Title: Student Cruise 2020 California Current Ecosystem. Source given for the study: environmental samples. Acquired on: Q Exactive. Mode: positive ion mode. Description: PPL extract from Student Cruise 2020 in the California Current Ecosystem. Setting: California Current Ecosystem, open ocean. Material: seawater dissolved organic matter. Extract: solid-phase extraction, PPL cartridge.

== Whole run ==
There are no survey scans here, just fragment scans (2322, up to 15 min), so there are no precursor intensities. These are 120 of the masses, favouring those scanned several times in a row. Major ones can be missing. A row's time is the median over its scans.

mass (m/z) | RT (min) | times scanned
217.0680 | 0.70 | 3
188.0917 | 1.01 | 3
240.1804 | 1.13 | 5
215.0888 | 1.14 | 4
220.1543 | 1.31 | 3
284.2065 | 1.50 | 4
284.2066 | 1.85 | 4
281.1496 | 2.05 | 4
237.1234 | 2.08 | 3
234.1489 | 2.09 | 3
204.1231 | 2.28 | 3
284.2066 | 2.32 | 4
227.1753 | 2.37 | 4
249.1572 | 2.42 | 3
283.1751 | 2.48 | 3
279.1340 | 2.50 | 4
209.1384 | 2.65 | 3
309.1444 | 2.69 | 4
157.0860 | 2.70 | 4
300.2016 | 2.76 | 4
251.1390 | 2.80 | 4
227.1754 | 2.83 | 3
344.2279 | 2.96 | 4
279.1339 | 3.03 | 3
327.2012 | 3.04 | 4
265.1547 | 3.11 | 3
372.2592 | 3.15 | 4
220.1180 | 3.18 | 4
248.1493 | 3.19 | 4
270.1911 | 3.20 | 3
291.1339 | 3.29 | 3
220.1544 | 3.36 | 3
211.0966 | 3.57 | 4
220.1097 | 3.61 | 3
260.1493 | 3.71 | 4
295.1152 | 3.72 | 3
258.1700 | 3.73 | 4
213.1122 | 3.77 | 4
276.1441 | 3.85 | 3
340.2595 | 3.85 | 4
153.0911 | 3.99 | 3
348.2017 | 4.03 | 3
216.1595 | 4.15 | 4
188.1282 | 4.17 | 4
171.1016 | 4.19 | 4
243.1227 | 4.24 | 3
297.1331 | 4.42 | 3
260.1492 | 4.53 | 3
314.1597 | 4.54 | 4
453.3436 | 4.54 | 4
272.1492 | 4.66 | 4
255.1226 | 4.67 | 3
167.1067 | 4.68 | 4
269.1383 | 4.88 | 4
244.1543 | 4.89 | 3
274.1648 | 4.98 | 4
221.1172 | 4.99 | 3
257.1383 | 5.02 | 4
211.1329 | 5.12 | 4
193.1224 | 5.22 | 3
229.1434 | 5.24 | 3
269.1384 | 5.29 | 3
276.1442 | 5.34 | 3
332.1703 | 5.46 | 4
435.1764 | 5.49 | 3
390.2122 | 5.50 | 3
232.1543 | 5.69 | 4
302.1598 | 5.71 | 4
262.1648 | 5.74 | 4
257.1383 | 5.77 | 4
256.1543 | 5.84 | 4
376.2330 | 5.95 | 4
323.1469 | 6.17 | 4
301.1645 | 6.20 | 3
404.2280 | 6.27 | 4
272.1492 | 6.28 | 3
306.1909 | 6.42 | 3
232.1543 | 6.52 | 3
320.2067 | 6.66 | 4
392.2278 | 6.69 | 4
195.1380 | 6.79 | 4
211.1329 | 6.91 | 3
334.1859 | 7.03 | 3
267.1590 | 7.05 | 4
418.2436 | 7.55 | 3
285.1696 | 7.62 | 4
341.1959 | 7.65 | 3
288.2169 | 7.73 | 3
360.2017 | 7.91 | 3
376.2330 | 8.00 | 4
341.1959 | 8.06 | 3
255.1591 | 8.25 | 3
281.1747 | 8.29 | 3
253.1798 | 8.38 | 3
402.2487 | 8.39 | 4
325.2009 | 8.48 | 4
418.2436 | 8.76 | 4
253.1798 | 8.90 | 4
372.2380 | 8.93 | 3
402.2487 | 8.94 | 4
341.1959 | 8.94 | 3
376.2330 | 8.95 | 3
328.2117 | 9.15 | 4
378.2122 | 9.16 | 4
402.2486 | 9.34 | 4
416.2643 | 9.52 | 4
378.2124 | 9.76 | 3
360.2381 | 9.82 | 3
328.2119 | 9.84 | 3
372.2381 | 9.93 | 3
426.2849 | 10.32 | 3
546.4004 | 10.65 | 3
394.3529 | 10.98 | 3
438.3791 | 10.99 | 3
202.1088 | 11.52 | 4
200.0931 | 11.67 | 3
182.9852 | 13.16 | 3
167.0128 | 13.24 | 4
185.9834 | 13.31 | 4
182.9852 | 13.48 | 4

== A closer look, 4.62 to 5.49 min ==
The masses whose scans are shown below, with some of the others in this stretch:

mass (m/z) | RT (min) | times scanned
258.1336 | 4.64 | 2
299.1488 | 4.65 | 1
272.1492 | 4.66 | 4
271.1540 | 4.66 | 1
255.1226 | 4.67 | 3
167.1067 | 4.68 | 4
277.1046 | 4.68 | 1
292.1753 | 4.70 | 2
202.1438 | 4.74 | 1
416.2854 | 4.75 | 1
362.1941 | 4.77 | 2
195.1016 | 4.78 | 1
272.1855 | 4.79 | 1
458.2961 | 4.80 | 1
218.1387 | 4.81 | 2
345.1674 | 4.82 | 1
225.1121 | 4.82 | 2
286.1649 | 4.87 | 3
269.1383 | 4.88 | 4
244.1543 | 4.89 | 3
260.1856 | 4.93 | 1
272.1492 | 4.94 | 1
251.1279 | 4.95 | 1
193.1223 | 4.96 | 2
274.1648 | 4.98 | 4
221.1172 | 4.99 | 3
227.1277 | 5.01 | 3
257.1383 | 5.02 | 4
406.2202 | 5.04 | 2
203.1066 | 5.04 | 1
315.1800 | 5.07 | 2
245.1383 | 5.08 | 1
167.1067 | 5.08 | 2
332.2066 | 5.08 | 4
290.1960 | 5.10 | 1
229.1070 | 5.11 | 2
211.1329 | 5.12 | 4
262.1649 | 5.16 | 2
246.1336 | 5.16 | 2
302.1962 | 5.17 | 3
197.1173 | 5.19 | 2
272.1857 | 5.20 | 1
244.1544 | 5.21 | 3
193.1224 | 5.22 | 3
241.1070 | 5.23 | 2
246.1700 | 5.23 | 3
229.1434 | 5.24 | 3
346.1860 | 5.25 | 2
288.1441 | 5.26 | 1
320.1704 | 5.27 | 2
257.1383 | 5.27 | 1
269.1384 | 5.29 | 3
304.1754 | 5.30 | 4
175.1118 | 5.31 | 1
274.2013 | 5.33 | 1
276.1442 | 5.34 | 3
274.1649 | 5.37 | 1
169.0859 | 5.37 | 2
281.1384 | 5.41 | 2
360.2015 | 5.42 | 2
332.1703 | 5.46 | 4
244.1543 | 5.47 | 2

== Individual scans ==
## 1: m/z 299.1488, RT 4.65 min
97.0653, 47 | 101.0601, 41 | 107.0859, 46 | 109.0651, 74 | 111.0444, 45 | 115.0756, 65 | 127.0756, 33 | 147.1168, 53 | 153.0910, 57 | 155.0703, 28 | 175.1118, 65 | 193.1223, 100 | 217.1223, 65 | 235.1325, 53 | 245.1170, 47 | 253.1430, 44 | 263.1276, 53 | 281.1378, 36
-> C15H23O6+; most likely C15H22O6 as [M+H]+. No structure assigned. Confidence 0.85.
Peaks:
217.1223: C14H17O2+
193.1223: C12H17O2+
175.1118: C12H15O+
155.0703: C8H11O3+
153.0910: C9H13O2+
147.1168: C11H15+
127.0756: C7H11O2+
115.0756: C6H11O2+
111.0444: C6H7O2+
109.0651: C7H9O+
107.0859: C8H11+
101.0601: C5H9O2+
97.0653: C6H9O+

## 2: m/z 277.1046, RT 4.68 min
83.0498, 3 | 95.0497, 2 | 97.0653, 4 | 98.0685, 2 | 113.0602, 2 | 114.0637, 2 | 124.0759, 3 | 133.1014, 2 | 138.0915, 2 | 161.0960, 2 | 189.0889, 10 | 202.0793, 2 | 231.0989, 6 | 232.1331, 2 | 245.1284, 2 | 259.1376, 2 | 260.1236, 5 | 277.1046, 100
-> Tentative composition C13H18NaO5+.

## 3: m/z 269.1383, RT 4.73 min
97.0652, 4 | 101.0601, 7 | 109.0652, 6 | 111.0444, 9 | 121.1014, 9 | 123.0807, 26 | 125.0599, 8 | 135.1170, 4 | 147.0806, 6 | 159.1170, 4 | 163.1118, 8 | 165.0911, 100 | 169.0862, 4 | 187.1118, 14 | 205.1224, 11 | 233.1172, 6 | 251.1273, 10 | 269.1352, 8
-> Composition C14H21O5+; not identified further. This scan alone may not settle the call. Confidence 0.93.
Peaks:
233.1172: C14H17O3+ loss of 2 H2O
205.1224: C13H17O2+ loss of CH2O2 + H2O
187.1118: C13H15O+
169.0862: C9H13O3+
165.0911: C10H13O2+
163.1118: C11H15O+
147.0806: C10H11O+
135.1170: C10H15+
125.0599: C7H9O2+
111.0444: C6H7O2+
109.0652: C7H9O+
101.0601: C5H9O2+
97.0652: C6H9O+

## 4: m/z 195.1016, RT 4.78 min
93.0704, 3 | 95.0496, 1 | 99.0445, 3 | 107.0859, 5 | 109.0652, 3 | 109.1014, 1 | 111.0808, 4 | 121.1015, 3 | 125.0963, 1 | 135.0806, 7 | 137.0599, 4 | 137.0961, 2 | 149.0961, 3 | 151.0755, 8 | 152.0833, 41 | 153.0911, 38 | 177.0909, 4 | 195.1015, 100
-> C11H15O3+; most likely C11H14O3 as [M+H]+. No structure assigned. Confidence 0.87.
Peaks:
195.1015: precursor
177.0909: C11H13O2+ loss of H2O
153.0911: C9H13O2+ loss of C2H2O
152.0833: C9H12O2+•
151.0755: C9H11O2+ loss of C2H4O
149.0961: C10H13O+ loss of CH2O2
137.0599: C8H9O2+ loss of C3H6O
135.0806: C9H11O+ loss of C2H4O2
111.0808: C7H11O+ loss of C4H4O2
109.0652: C7H9O+ loss of C4H6O2
107.0859: C8H11+ loss of C3H4O3
99.0445: C5H7O2+ loss of C6H8O
93.0704: C7H9+

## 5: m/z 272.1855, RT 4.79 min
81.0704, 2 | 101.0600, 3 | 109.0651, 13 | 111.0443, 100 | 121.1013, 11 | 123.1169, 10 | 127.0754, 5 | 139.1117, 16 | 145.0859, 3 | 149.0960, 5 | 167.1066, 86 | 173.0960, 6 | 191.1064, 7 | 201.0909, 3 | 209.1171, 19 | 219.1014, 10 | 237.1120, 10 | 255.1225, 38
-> C14H26NO4+; most likely C14H22O4 as [M+NH4]+. No structure assigned. Confidence 0.77.
Peaks:
209.1171: C12H17O3+
191.1064: C12H15O2+
173.0960: C12H13O+
167.1066: C10H15O2+
149.0960: C10H13O+
139.1117: C9H15O+
127.0754: C7H11O2+
123.1169: C9H15+
111.0443: C6H7O2+
109.0651: C7H9O+

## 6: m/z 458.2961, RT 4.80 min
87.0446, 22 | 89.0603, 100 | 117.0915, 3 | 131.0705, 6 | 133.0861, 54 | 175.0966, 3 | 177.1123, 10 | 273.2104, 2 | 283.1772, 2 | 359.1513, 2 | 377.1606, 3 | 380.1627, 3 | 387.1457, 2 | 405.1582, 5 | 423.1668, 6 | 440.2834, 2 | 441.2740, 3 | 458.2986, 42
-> Composition C20H44NO10+; not identified further. Confidence 0.98.
Peaks:
458.2986: precursor
177.1123: C8H17O4+
133.0861: C6H13O3+
131.0705: C6H11O3+
89.0603: C4H9O2+
87.0446: C4H7O2+

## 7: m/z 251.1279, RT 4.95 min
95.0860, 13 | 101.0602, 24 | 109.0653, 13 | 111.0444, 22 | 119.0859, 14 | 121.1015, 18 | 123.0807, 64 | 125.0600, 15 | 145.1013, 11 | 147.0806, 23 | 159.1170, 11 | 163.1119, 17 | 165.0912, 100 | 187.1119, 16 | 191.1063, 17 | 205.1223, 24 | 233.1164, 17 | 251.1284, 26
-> Composition C14H19O4+; not identified further. Confidence 1.00.
Peaks:
251.1284: precursor
205.1223: C13H17O2+ loss of CH2O2
187.1119: C13H15O+ loss of CH2O2 + H2O
165.0912: C10H13O2+ loss of C4H6O2
163.1119: C11H15O+ loss of C3H4O3
159.1170: C12H15+ loss of C2H4O4
147.0806: C10H11O+
145.1013: C11H13+
125.0600: C7H9O2+
119.0859: C9H11+
111.0444: C6H7O2+
109.0653: C7H9O+
101.0602: C5H9O2+
95.0860: C7H11+

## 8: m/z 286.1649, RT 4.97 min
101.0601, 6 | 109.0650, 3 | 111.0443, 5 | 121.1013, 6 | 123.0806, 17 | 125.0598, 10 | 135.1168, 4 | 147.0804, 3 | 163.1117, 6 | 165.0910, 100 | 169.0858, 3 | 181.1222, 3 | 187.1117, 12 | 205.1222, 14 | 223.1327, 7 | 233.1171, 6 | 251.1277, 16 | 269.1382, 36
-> C14H24NO5+; most likely C14H20O5 as [M+NH4]+. No structure assigned. Confidence 0.99.
Peaks:
233.1171: C14H17O3+ loss of 2 H2O + NH3
223.1327: C13H19O3+ loss of CH5NO2
205.1222: C13H17O2+
187.1117: C13H15O+
165.0910: C10H13O2+
163.1117: C11H15O+
135.1168: C10H15+
125.0598: C7H9O2+
111.0443: C6H7O2+
101.0601: C5H9O2+

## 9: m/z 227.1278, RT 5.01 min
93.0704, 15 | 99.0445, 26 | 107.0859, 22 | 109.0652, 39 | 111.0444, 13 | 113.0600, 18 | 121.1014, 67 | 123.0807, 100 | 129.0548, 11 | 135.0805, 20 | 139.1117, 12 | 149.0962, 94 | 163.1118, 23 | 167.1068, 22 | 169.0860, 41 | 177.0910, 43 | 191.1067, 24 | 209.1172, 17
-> Composition C12H19O4+; not identified further. Confidence 1.00.
Peaks:
209.1172: C12H17O3+ loss of H2O
191.1067: C12H15O2+ loss of 2 H2O
177.0910: C11H13O2+
169.0860: C9H13O3+ loss of C3H6O
167.1068: C10H15O2+ loss of C2H4O2
163.1118: C11H15O+ loss of CH2O2 + H2O
149.0962: C10H13O+ loss of C2H6O3
139.1117: C9H15O+ loss of C3H4O3
135.0805: C9H11O+ loss of C3H8O3
129.0548: C6H9O3+ loss of C6H10O
113.0600: C6H9O2+
111.0444: C6H7O2+
109.0652: C7H9O+
107.0859: C8H11+
99.0445: C5H7O2+
93.0704: C7H9+

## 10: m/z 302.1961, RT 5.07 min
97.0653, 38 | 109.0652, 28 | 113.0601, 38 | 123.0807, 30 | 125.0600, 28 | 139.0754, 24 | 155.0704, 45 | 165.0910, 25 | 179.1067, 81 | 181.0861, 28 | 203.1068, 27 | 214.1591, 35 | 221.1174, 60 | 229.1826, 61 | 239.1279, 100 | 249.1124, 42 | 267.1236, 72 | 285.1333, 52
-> C15H28NO5+; most likely C15H24O5 as [M+NH4]+. No structure assigned. Confidence 0.96.
Peaks:
239.1279: C13H19O4+
221.1174: C13H17O3+
203.1068: C13H15O2+
165.0910: C10H13O2+
155.0704: C8H11O3+
139.0754: C8H11O2+
125.0600: C7H9O2+
113.0601: C6H9O2+
109.0652: C7H9O+
97.0653: C6H9O+

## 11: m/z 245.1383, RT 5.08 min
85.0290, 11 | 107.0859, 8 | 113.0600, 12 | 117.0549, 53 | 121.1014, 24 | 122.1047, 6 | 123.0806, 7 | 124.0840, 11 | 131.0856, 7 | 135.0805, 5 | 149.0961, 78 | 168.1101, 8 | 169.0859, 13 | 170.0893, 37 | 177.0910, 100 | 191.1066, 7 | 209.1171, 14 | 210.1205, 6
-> C12H21O5+; most likely C12H20O5 as [M+H]+. No structure assigned. Confidence 0.97.
Peaks:
209.1171: C12H17O3+ loss of 2 H2O
191.1066: C12H15O2+ loss of 3 H2O
177.0910: C11H13O2+
169.0859: C9H13O3+ loss of C3H8O2
149.0961: C10H13O+
135.0805: C9H11O+
131.0856: C10H11+
117.0549: C5H9O3+
113.0600: C6H9O2+
107.0859: C8H11+
85.0290: C4H5O2+

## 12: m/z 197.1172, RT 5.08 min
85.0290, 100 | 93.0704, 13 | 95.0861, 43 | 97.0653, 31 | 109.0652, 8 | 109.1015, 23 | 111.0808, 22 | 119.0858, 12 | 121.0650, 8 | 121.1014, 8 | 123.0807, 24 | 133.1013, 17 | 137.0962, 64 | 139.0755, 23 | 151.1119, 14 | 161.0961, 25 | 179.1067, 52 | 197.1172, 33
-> C11H17O3+; most likely C11H16O3 as [M+H]+. No structure assigned. Confidence 0.75.
Chance of each structure for C11H16O3 [M+H]+:
29% Loliolide, CC1(C)CC(O)CC2(C)OC(=O)C=C12
71% none of these
Peaks:
197.1172: precursor
179.1067: C11H15O2+ loss of H2O
161.0961: C11H13O+ loss of 2 H2O
151.1119: C10H15O+ loss of CH2O2
139.0755: C8H11O2+ loss of C3H6O
133.1013: C10H13+ loss of CH2O2 + H2O
121.0650: C8H9O+ loss of C3H8O2
119.0858: C9H11+ loss of C2H6O3
111.0808: C7H11O+ loss of C4H6O2
109.1015: C8H13+ loss of C3H4O3
109.0652: C7H9O+ loss of C4H8O2
97.0653: C6H9O+
95.0861: C7H11+
93.0704: C7H9+
85.0290: C4H5O2+

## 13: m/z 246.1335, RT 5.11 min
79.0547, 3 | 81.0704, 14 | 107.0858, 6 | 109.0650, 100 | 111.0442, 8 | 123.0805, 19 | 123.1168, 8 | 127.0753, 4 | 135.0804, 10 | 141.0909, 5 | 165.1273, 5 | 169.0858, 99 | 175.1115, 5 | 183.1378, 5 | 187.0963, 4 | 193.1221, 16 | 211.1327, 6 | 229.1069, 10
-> C11H20NO5+; most likely C11H16O5 as [M+NH4]+. No structure assigned. Confidence 0.99.
Peaks:
229.1069: C11H17O5+ loss of NH3
169.0858: C9H13O3+ loss of C2H7NO2
141.0909: C8H13O2+
135.0804: C9H11O+
127.0753: C7H11O2+
123.1168: C9H15+
111.0442: C6H7O2+
109.0650: C7H9O+
107.0858: C8H11+
81.0704: C6H9+

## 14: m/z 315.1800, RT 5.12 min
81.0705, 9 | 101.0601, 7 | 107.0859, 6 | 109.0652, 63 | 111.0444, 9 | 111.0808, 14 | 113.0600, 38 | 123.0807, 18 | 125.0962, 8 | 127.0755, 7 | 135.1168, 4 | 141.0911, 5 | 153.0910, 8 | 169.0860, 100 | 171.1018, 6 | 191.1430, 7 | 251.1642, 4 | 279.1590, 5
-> Composition C16H27O6+; not identified further. Confidence 0.91.
Peaks:
251.1642: C15H23O3+ loss of CH2O2 + H2O
191.1430: C13H19O+
171.1018: C9H15O3+
169.0860: C9H13O3+
153.0910: C9H13O2+
141.0911: C8H13O2+
127.0755: C7H11O2+
125.0962: C8H13O+
113.0600: C6H9O2+
111.0808: C7H11O+
111.0444: C6H7O2+
109.0652: C7H9O+
107.0859: C8H11+
101.0601: C5H9O2+
81.0705: C6H9+

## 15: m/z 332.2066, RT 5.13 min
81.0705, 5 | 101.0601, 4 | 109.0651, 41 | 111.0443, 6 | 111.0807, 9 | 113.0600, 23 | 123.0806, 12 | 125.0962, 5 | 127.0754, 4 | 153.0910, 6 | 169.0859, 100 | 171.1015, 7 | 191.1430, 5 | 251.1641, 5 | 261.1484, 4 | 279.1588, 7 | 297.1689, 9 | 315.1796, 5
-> C16H30NO6+; most likely C16H26O6 as [M+NH4]+. No structure assigned. Confidence 0.96.
Peaks:
191.1430: C13H19O+
171.1015: C9H15O3+
169.0859: C9H13O3+
153.0910: C9H13O2+
125.0962: C8H13O+
113.0600: C6H9O2+
111.0807: C7H11O+
111.0443: C6H7O2+
109.0651: C7H9O+
101.0601: C5H9O2+
81.0705: C6H9+

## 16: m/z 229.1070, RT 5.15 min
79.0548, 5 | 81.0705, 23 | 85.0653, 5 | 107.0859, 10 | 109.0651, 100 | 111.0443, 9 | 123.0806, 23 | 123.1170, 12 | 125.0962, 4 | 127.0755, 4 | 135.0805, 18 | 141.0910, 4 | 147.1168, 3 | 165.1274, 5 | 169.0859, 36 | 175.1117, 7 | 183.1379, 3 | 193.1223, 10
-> Appears at about the same time as scan 13, and together they fit one molecule, C11H16O5, as [M+NH4]+ there and [M+H]+ here. The ion is then C11H17O5+.
Peaks:
169.0859: C9H13O3+ loss of C2H4O2
141.0910: C8H13O2+ loss of C3H4O3
135.0805: C9H11O+ loss of C2H6O4
127.0755: C7H11O2+
125.0962: C8H13O+
123.1170: C9H15+
111.0443: C6H7O2+
109.0651: C7H9O+
107.0859: C8H11+
85.0653: C5H9O+
81.0705: C6H9+
79.0548: C6H7+

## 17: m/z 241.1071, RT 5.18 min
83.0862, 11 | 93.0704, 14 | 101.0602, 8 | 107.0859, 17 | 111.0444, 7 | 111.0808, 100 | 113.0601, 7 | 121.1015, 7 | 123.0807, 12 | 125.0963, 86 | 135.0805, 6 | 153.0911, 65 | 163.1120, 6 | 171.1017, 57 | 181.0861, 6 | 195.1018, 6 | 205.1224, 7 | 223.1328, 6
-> Composition C12H17O5+; not identified further. Confidence 0.98.
Peaks:
195.1018: C11H15O3+ loss of CH2O2
181.0861: C10H13O3+ loss of C2H4O2
171.1017: C9H15O3+ loss of C3H2O2
163.1120: C11H15O+ loss of CH2O4
153.0911: C9H13O2+ loss of C3H4O3
135.0805: C9H11O+
125.0963: C8H13O+
113.0601: C6H9O2+
111.0808: C7H11O+
111.0444: C6H7O2+
107.0859: C8H11+
101.0602: C5H9O2+
93.0704: C7H9+
83.0862: C6H11+

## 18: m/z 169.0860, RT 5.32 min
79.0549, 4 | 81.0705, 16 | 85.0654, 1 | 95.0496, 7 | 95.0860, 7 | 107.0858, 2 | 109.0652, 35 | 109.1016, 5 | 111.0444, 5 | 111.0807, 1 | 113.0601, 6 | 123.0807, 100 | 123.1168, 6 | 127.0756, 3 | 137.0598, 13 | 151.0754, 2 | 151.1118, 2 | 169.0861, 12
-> Composition C9H13O3+; not identified further. Confidence 1.00.
Peaks:
169.0861: precursor
137.0598: C8H9O2+ loss of CH4O
113.0601: C6H9O2+ loss of C3H4O
111.0444: C6H7O2+ loss of C3H6O
109.0652: C7H9O+ loss of C2H4O2
95.0860: C7H11+ loss of C2H2O3
95.0496: C6H7O+ loss of C3H6O2
81.0705: C6H9+ loss of C3H4O3

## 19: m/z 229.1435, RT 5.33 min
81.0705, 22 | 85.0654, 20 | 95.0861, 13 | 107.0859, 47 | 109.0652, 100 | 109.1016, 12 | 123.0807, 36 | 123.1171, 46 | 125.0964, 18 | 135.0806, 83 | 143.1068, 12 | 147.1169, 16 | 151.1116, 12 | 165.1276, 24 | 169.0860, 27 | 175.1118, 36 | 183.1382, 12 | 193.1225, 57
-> Composition C12H21O4+; not identified further. Confidence 1.00.
Peaks:
193.1225: C12H17O2+ loss of 2 H2O
183.1382: C11H19O2+ loss of CH2O2
175.1118: C12H15O+ loss of 3 H2O
169.0860: C9H13O3+ loss of C3H8O
165.1276: C11H17O+ loss of CH2O2 + H2O
151.1116: C10H15O+ loss of C2H6O3
147.1169: C11H15+
143.1068: C8H15O2+ loss of C4H6O2
135.0806: C9H11O+
125.0964: C8H13O+
123.1171: C9H15+
109.1016: C8H13+
109.0652: C7H9O+
107.0859: C8H11+
95.0861: C7H11+
85.0654: C5H9O+
81.0705: C6H9+

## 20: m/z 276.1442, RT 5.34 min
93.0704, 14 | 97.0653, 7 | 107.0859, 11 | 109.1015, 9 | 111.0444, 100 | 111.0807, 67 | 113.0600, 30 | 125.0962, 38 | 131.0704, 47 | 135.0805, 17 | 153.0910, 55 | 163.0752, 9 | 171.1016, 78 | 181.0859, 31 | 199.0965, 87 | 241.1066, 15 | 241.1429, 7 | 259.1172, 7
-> C12H22NO6+; most likely C12H18O6 as [M+NH4]+. No structure assigned. Confidence 0.94.
Peaks:
199.0965: C10H15O4+ loss of C2H7NO2
181.0859: C10H13O3+
171.1016: C9H15O3+
163.0752: C10H11O2+
153.0910: C9H13O2+
135.0805: C9H11O+
131.0704: C6H11O3+
125.0962: C8H13O+
113.0600: C6H9O2+
111.0807: C7H11O+
111.0444: C6H7O2+
109.1015: C8H13+
107.0859: C8H11+
97.0653: C6H9O+
93.0704: C7H9+

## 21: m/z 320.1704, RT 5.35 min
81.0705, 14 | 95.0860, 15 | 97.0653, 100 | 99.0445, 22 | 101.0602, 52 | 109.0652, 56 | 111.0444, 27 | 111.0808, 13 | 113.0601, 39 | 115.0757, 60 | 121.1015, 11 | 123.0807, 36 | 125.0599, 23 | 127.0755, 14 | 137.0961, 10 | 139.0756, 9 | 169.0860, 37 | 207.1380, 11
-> C14H26NO7+; most likely C14H22O7 as [M+NH4]+. No structure assigned. Confidence 0.91.
Peaks:
207.1380: C13H19O2+
169.0860: C9H13O3+
139.0756: C8H11O2+
127.0755: C7H11O2+
125.0599: C7H9O2+
115.0757: C6H11O2+
113.0601: C6H9O2+
111.0808: C7H11O+
111.0444: C6H7O2+
109.0652: C7H9O+
101.0602: C5H9O2+
99.0445: C5H7O2+
97.0653: C6H9O+
95.0860: C7H11+
81.0705: C6H9+

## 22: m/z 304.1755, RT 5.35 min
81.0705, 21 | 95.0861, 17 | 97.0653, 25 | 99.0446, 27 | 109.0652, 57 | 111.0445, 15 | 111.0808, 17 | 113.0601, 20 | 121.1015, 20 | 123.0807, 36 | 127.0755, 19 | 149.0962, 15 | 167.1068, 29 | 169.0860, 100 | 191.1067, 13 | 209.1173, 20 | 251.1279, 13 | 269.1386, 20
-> C14H26NO6+; most likely C14H22O6 as [M+NH4]+. No structure assigned. Confidence 0.98.
Peaks:
269.1386: C14H21O5+ loss of H2O + NH3
251.1279: C14H19O4+ loss of 2 H2O + NH3
209.1173: C12H17O3+
191.1067: C12H15O2+
169.0860: C9H13O3+
167.1068: C10H15O2+
149.0962: C10H13O+
127.0755: C7H11O2+
113.0601: C6H9O2+
111.0808: C7H11O+
111.0445: C6H7O2+
109.0652: C7H9O+
99.0446: C5H7O2+
97.0653: C6H9O+
95.0861: C7H11+
81.0705: C6H9+

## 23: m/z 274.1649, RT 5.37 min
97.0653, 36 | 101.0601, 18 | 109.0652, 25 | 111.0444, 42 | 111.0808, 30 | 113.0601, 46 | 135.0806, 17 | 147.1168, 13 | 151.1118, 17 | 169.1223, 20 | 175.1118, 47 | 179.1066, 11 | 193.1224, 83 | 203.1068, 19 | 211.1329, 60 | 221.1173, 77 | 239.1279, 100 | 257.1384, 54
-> C13H24NO5+; most likely C13H20O5 as [M+NH4]+. No structure assigned. Confidence 0.97.
Chance of each structure for C13H20O5 [M+NH4]+:
37% CC1CC(C)(C2OC(=O)C(C)C(O)C2C)OC1=O
8% CC(=O)C1(C)CC2(O)CC(C)(C(C)=O)OC2(C)O1
55% none of these
Peaks:
257.1384: C13H21O5+ loss of NH3
239.1279: C13H19O4+ loss of H2O + NH3
221.1173: C13H17O3+ loss of 2 H2O + NH3
211.1329: C12H19O3+ loss of CH5NO2
203.1068: C13H15O2+
193.1224: C12H17O2+
179.1066: C11H15O2+
175.1118: C12H15O+
169.1223: C10H17O2+
151.1118: C10H15O+
147.1168: C11H15+
135.0806: C9H11O+
113.0601: C6H9O2+
111.0808: C7H11O+
111.0444: C6H7O2+
109.0652: C7H9O+
101.0601: C5H9O2+
97.0653: C6H9O+

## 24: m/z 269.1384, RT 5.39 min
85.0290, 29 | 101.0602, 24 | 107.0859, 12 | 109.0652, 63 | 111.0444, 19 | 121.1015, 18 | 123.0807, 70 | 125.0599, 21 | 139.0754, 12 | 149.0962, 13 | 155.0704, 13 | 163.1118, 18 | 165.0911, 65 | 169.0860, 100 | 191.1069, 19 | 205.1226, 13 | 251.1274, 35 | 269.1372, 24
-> Composition C14H21O5+; not identified further. Confidence 0.97.
Peaks:
269.1372: precursor
205.1226: C13H17O2+ loss of CH2O2 + H2O
191.1069: C12H15O2+ loss of C2H6O3
169.0860: C9H13O3+
165.0911: C10H13O2+
163.1118: C11H15O+
155.0704: C8H11O3+
149.0962: C10H13O+
139.0754: C8H11O2+
125.0599: C7H9O2+
111.0444: C6H7O2+
109.0652: C7H9O+
107.0859: C8H11+
101.0602: C5H9O2+
85.0290: C4H5O2+

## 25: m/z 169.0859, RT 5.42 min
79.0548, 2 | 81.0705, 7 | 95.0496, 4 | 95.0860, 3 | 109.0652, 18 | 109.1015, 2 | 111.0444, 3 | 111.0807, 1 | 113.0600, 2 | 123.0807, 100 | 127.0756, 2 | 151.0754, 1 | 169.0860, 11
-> Composition C9H13O3+; not identified further. Confidence 1.00.
Peaks:
169.0860: precursor
109.0652: C7H9O+ loss of C2H4O2
81.0705: C6H9+ loss of C3H4O3

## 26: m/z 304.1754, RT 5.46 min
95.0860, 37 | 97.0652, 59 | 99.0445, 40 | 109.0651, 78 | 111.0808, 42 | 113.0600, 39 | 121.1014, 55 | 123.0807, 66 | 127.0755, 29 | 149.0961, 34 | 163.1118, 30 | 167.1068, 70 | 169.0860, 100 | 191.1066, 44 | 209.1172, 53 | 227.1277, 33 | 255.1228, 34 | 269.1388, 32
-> C14H26NO6+; most likely C14H22O6 as [M+NH4]+. No structure assigned. Confidence 0.98.
Peaks:
269.1388: C14H21O5+ loss of H2O + NH3
255.1228: C13H19O5+
227.1277: C12H19O4+ loss of C2H7NO2
209.1172: C12H17O3+
191.1066: C12H15O2+
169.0860: C9H13O3+
167.1068: C10H15O2+
163.1118: C11H15O+
149.0961: C10H13O+
127.0755: C7H11O2+
113.0600: C6H9O2+
111.0808: C7H11O+
109.0651: C7H9O+
99.0445: C5H7O2+
97.0652: C6H9O+
95.0860: C7H11+

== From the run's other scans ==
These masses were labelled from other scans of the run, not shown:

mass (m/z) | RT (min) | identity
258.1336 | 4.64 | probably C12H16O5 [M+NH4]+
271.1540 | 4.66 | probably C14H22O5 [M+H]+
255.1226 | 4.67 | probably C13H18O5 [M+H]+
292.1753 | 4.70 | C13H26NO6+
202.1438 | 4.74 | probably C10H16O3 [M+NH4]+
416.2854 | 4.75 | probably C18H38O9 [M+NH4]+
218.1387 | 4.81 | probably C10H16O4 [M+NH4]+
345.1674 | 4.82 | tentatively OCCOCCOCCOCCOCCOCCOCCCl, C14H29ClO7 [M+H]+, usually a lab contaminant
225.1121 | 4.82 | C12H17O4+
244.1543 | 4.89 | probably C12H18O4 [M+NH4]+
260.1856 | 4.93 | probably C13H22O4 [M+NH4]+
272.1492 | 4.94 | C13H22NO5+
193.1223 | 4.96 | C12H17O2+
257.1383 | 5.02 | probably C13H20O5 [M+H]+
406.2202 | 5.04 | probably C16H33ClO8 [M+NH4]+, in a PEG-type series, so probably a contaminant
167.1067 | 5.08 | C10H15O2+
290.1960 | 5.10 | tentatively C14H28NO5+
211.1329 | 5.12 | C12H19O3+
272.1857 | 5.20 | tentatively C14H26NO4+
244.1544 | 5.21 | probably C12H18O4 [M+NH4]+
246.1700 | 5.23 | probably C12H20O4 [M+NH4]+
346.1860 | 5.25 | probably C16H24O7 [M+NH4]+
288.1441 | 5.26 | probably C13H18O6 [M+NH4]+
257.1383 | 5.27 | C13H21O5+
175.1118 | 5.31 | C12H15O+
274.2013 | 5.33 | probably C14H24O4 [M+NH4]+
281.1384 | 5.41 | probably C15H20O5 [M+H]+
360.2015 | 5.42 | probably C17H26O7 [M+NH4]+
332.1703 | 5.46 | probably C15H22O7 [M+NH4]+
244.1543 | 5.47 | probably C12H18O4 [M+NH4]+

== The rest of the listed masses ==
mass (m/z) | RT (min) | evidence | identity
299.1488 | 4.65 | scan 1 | probably C15H22O6 [M+H]+
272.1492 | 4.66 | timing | probably [M+NH4]+ of the molecule that gives 255.1226 (C13H18O5)
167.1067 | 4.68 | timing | probably [M+H-H2O]+ of the molecule that gives 202.1438 (C10H16O3)
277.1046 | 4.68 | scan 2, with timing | probably [M+Na]+ of the molecule that gives 255.1226 (C13H18O5)
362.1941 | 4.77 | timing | probably [M+NH4]+ of the molecule that gives 345.1674 (tentatively OCCOCCOCCOCCOCCOCCOCCCl), usually a lab contaminant
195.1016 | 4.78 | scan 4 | probably C11H14O3 [M+H]+
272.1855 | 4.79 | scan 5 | probably C14H22O4 [M+NH4]+
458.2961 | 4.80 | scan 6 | C20H44NO10+, in a PEG-type series, so probably a contaminant
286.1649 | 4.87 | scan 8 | probably C14H20O5 [M+NH4]+
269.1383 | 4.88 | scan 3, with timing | probably [M+H]+ of the molecule that gives 286.1649 (C14H20O5)
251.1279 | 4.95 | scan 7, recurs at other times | C14H19O4+ (perhaps background, or a peak's tail)
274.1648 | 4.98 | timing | probably [M+NH4]+ of the molecule that gives 257.1383 (C13H20O5)
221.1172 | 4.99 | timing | probably [M+H-2H2O]+ of the molecule that gives 257.1383 (C13H20O5)
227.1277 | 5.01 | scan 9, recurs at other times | C12H19O4+ (perhaps background, or a peak's tail)
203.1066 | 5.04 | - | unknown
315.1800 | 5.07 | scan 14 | C16H27O6+
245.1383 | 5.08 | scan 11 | probably C12H20O5 [M+H]+
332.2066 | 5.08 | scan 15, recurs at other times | probably C16H26O6 [M+NH4]+ (perhaps background, or a peak's tail)
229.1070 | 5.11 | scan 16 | probably C11H16O5 [M+H]+
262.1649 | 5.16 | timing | probably [M+NH4]+ of the molecule that gives 245.1383 (C12H20O5)
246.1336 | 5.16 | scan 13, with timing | probably [M+NH4]+ of the molecule that gives 229.1070 (C11H16O5)
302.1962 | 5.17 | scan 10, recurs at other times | probably C15H24O5 [M+NH4]+ (perhaps background, or a peak's tail)
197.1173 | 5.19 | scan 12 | probably C11H16O3 [M+H]+
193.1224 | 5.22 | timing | probably [M+H-2H2O]+ of the molecule that gives 246.1700 (C12H20O4)
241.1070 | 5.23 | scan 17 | C12H17O5+
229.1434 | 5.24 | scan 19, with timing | probably [M+H]+ of the molecule that gives 246.1700 (C12H20O4)
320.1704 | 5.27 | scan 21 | probably C14H22O7 [M+NH4]+
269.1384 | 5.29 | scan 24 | C14H21O5+
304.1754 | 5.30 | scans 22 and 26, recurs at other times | probably C14H22O6 [M+NH4]+ (perhaps background, or a peak's tail)
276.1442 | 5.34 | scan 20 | probably C12H18O6 [M+NH4]+
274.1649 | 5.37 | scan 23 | probably C13H20O5 [M+NH4]+
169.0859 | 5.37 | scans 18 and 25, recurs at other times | C9H13O3+ (perhaps background, or a peak's tail)

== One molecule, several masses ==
- At 4.67 min, 3 masses probably come from one molecule, C13H18O5: 255.1226 [M+H]+, 277.1046 [M+Na]+ and 272.1492 [M+NH4]+.
- At 4.74 min, 2 masses probably come from one molecule, C10H16O3: 202.1438 [M+NH4]+ and 167.1067 [M+H-H2O]+.
- At 4.82 min, 2 masses probably come from one molecule, tentatively OCCOCCOCCOCCOCCOCCOCCCl (C14H29ClO7), usually a lab contaminant: 345.1674 [M+H]+ and 362.1941 [M+NH4]+.
- At 4.87 min, 2 masses probably come from one molecule, C14H20O5: 286.1649 [M+NH4]+ and 269.1383 [M+H]+.
- At 5.02 min, 3 masses probably come from one molecule, C13H20O5: 257.1383 [M+H]+, 274.1648 [M+NH4]+ and 221.1172 [M+H-2H2O]+.
- At 5.08 min, 2 masses probably come from one molecule, C12H20O5: 245.1383 [M+H]+ and 262.1649 [M+NH4]+.
- At 5.11 min, 2 masses probably come from one molecule, C11H16O5: 229.1070 [M+H]+ and 246.1336 [M+NH4]+.
- At 5.23 min, 3 masses probably come from one molecule, C12H20O4: 246.1700 [M+NH4]+, 229.1434 [M+H]+ and 193.1224 [M+H-2H2O]+.